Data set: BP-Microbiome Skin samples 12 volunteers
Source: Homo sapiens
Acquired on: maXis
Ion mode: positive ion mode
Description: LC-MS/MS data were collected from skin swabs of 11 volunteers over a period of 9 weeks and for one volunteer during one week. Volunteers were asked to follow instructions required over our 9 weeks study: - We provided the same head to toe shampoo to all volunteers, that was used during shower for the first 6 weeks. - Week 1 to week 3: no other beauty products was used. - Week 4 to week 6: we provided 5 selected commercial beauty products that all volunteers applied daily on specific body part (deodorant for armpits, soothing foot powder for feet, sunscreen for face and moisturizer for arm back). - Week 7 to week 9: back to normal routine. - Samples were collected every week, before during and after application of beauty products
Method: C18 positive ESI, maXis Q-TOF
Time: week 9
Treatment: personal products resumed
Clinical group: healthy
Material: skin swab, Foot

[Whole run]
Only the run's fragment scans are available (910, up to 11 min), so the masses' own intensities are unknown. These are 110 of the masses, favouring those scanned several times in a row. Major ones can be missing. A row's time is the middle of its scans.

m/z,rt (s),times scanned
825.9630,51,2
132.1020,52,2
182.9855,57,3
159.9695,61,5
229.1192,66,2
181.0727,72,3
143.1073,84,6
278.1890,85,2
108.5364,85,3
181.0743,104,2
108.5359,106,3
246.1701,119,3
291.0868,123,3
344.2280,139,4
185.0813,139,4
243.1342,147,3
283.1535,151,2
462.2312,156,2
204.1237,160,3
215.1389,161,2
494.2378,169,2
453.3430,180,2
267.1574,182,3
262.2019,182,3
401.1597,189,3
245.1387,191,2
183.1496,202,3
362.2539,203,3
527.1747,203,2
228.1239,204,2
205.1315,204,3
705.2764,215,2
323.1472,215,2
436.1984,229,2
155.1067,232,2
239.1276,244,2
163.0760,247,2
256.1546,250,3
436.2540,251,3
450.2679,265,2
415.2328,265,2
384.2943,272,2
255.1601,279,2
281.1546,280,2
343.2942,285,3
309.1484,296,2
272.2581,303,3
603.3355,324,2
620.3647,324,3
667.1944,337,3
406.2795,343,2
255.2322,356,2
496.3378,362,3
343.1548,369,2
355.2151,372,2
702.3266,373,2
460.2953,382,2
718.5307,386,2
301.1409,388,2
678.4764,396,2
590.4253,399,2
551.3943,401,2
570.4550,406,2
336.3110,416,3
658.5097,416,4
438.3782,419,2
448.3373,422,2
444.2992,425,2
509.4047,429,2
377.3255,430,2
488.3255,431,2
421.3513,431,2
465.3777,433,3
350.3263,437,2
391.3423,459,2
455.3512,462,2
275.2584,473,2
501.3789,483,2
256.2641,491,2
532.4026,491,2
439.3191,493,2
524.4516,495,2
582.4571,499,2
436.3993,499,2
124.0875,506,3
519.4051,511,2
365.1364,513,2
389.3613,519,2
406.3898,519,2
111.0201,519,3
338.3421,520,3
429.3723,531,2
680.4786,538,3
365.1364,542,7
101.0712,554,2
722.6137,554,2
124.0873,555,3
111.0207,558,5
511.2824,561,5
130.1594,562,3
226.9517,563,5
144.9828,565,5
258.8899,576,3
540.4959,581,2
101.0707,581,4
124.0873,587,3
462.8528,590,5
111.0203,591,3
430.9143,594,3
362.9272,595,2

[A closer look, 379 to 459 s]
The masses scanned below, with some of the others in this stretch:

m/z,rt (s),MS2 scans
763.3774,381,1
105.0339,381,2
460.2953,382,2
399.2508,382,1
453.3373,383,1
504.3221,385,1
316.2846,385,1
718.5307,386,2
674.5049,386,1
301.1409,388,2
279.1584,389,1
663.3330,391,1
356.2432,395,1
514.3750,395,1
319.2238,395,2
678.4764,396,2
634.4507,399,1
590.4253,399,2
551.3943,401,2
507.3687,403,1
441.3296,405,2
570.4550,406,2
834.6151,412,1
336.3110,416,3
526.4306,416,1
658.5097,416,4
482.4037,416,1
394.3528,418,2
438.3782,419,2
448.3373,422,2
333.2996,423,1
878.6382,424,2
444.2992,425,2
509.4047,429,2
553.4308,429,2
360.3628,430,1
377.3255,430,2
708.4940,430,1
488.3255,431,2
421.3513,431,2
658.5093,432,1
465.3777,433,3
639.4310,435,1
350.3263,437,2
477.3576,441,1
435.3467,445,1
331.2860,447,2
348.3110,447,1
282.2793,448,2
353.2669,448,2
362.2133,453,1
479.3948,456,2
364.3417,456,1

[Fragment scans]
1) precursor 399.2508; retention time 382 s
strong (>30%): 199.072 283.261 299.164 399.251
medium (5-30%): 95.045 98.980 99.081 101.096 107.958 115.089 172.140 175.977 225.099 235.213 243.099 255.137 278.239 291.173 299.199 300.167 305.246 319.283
Composition C18H40O7P+; not identified further.

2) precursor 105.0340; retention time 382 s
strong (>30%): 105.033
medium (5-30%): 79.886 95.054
Tentative composition C7H5O+. Possibly formed in the source.

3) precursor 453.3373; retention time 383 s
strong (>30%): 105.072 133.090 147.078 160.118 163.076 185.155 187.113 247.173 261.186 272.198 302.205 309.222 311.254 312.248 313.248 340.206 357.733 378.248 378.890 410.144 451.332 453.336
Tentative composition C30H45O3+. Much of the strong signal is not assigned to this ion.

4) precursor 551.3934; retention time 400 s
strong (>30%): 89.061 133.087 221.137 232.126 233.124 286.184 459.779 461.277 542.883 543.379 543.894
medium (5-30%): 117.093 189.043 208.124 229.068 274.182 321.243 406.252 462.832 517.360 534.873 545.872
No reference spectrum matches. Formula: undetermined.

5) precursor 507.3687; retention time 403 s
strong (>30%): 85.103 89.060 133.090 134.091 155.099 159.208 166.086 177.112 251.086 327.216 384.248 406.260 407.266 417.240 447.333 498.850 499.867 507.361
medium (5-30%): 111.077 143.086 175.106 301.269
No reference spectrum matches. Formula: undetermined. Low-mass fragments fit 143.086 C11H11+, 89.060 C4H9O2+.

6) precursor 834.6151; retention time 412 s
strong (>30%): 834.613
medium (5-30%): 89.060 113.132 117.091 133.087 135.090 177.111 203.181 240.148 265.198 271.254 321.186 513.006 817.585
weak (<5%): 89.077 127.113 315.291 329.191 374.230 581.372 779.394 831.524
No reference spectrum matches. Formula: undetermined. Precursor loses NH3 to 817.585. Low-mass fragments fit 127.113 C8H15O+, 113.132 C8H17+, 89.060 C4H9O2+.

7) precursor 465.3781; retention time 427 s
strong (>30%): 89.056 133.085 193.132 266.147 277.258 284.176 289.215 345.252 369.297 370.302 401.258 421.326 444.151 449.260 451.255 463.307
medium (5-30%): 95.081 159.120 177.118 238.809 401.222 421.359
Tentative composition C25H53O7+. This scan alone may not settle the call. Much of the strong signal is not assigned to this ion.

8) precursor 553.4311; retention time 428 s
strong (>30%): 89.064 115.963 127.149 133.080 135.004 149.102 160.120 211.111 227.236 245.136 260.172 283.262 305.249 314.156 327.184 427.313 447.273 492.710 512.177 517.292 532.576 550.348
Composition C29H61O9+; not identified further. This scan alone may not settle the call. Much of the strong signal is not assigned to this ion.

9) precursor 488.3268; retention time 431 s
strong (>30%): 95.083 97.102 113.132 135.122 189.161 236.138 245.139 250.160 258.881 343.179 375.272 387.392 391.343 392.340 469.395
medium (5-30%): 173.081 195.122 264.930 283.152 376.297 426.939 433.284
Tentative composition C22H50NO8S+. This scan alone may not settle the call.

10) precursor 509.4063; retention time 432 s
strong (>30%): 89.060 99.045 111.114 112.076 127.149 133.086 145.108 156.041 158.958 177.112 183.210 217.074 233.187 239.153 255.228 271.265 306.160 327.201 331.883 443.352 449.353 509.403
Tentative composition C27H57O8+. This scan alone may not settle the call. Much of the strong signal is not assigned to this ion.

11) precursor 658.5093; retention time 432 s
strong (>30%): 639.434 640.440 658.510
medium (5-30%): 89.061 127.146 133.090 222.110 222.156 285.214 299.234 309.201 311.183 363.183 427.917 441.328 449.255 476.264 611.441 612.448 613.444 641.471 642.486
Tentative composition C33H72NO11+. This scan alone may not settle the call. Much of the strong signal is not assigned to this ion.

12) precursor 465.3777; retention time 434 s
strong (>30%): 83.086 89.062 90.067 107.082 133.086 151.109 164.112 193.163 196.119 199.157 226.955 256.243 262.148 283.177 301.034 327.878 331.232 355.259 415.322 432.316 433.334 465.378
Tentative composition C25H53O7+. Much of the strong signal is not assigned to this ion.

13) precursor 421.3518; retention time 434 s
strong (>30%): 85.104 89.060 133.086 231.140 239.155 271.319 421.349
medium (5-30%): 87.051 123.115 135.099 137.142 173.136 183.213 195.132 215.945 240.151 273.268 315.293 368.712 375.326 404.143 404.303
Ion C23H49O6+, likely [M+H]+ of C23H48O6; structure open. Much of the strong signal is not assigned to this ion.

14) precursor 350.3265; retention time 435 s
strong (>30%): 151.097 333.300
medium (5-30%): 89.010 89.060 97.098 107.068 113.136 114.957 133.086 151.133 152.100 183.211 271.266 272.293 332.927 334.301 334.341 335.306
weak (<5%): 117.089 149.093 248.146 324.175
[M+NH4]+ of C19H40O4; a weak lead is 2-[2-(2-tridecoxyethoxy)ethoxy]ethanol, CCCCCCCCCCCCCOCCOCCOCCO or something close to it. This scan alone may not settle the call.
Fragment ions: 333.300 = C19H41O4+ (NH3 lost); 272.293 = C17H38NO+ (C2H6O3 lost); 183.211 = C13H27+; 151.097 = C6H15O4+

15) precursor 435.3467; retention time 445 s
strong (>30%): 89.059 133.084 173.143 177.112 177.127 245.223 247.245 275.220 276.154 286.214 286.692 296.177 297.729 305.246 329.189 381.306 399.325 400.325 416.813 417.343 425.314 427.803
Tentative composition C27H47O4+. This scan alone may not settle the call. Much of the strong signal is not assigned to this ion.

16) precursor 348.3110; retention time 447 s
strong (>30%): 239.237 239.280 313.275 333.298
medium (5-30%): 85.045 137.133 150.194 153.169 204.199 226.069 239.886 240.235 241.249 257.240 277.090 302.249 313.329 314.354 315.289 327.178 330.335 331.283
Probably MG 16:0, C19H38O4, as [M+NH4]+.

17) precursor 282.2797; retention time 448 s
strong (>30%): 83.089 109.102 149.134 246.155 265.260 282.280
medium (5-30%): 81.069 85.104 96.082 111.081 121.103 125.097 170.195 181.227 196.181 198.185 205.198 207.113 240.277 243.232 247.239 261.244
Tentative composition C18H36NO+.

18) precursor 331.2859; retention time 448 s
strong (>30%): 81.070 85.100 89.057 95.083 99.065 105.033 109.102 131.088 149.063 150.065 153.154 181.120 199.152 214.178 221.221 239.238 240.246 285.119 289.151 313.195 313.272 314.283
Comes out with scan 16, and the two masses fit one molecule, C19H38O4, as [M+NH4]+ there and [M+H]+ here. That would make the ion C19H39O4+.

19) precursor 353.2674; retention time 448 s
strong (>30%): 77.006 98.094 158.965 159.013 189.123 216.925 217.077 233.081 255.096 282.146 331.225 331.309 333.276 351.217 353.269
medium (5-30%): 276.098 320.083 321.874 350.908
Comes out with scan 16, and together they fit one molecule, C19H38O4, as [M+NH4]+ there and [M+Na]+ here. The ion is then C19H38NaO4+.

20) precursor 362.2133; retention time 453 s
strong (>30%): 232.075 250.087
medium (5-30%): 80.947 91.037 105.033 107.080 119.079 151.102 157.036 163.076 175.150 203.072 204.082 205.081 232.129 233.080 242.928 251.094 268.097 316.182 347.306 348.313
Tentatively Octocrylene, CCCCC(CC)COC(=O)C(C#N)=C(c1ccccc1)c1ccccc1 (C24H27NO2, [M+H]+). Likely class: Benzene and substituted derivatives.
Structure candidates for C24H27NO2 [M+H]+, most likely first: Octocrylene, CCCCC(CC)COC(=O)C(C#N)=C(c1ccccc1)c1ccccc1, p=0.62; none of these, p=0.38
Fragment ions: 250.087 = C16H12NO2+; 232.075 = C16H10NO+; 204.082 = C15H10N+; 163.076 = C10H11O2+; 105.033 = C7H5O+

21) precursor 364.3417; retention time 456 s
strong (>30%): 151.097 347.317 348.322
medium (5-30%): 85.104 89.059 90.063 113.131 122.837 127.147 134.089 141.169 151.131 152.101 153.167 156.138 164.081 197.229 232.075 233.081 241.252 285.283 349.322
Tentative composition C20H46NO4+. This scan alone may not settle the call.
Structure candidates for C20H42O4 [M+NH4]+, most likely first: 2-[2-(2-tetradecoxyethoxy)ethoxy]ethanol, CCCCCCCCCCCCCCOCCOCCOCCO, p=0.24; none of these, p=0.76
Fragment ions: 347.317 = C20H43O4+ (NH3 lost); 156.138 = C9H18NO+; 151.097 = C6H15O4+; 127.147 = C9H19+; 113.131 = C8H17+

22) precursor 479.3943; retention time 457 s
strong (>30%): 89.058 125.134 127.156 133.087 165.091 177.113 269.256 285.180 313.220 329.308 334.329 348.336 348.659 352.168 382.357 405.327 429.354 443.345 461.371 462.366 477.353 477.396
Tentative composition C26H55O7+. Much of the strong signal is not assigned to this ion.

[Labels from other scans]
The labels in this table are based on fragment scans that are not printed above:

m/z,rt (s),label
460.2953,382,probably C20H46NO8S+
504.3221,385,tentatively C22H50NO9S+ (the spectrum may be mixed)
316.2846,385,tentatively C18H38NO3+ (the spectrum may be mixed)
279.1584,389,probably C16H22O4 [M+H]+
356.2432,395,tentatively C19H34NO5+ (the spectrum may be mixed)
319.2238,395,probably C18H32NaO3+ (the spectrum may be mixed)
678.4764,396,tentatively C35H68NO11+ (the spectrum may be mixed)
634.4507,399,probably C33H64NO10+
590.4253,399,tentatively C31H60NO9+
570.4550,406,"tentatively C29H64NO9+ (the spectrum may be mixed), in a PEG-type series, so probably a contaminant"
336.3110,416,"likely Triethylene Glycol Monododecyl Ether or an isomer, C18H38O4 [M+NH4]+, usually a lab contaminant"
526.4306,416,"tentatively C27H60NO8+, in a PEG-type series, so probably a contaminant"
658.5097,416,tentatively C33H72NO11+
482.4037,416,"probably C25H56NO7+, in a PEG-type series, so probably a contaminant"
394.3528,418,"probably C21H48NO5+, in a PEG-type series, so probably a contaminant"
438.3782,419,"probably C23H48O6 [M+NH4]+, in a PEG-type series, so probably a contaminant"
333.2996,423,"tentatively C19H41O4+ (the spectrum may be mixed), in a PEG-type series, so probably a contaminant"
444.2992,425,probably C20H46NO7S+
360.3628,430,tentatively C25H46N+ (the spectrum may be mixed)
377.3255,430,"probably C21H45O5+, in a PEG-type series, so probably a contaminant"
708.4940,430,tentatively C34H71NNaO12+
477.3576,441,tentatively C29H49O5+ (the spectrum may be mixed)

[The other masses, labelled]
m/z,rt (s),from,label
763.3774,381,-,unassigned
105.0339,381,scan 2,tentatively C7H5O+
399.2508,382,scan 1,probably C18H40O7P+
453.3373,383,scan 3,tentatively C30H45O3+ (the spectrum may be mixed)
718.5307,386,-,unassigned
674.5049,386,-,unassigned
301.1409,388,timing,probably [M+Na]+ of the molecule that gives 279.1584 (C16H22O4)
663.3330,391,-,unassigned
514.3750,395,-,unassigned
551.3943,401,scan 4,unassigned
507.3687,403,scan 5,unassigned
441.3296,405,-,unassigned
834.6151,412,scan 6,unassigned
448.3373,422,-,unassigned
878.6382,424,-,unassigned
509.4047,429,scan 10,"tentatively C27H57O8+ (the spectrum may be mixed), in a PEG-type series, so probably a contaminant"
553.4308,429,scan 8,"probably C29H61O9+ (the spectrum may be mixed), in a PEG-type series, so probably a contaminant"
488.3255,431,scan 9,tentatively C22H50NO8S+
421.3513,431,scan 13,"probably C23H48O6 [M+H]+ (the spectrum may be mixed), in a PEG-type series, so probably a contaminant"
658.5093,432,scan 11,tentatively C33H72NO11+ (the spectrum may be mixed)
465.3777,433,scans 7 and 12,"tentatively C25H53O7+ (the spectrum may be mixed), in a PEG-type series, so probably a contaminant"
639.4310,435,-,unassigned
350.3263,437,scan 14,"tentatively 2-[2-(2-tridecoxyethoxy)ethoxy]ethanol or an isomer, C19H40O4 [M+NH4]+, usually a lab contaminant"
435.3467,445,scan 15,tentatively C27H47O4+ (the spectrum may be mixed)
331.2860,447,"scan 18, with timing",probably [M+H]+ of the molecule that gives 348.3110 (likely MG 16:0)
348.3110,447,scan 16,"likely MG 16:0, C19H38O4 [M+NH4]+"
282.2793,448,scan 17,tentatively C18H36NO+
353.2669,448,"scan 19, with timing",probably [M+Na]+ of the molecule that gives 348.3110 (likely MG 16:0)
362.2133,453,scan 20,"tentatively Octocrylene, C24H27NO2 [M+H]+, usually a lab contaminant"
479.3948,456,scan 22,tentatively C26H55O7+ (the spectrum may be mixed)
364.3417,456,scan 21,tentatively C20H46NO4+

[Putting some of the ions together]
- At 389 s, 2 masses probably come from one molecule, C16H22O4: 279.1584 [M+H]+ and 301.1409 [M+Na]+.
- At 447 s, 3 masses probably come from one molecule, likely MG 16:0 (C19H38O4): 348.3110 [M+NH4]+, 331.2860 [M+H]+ and 353.2669 [M+Na]+.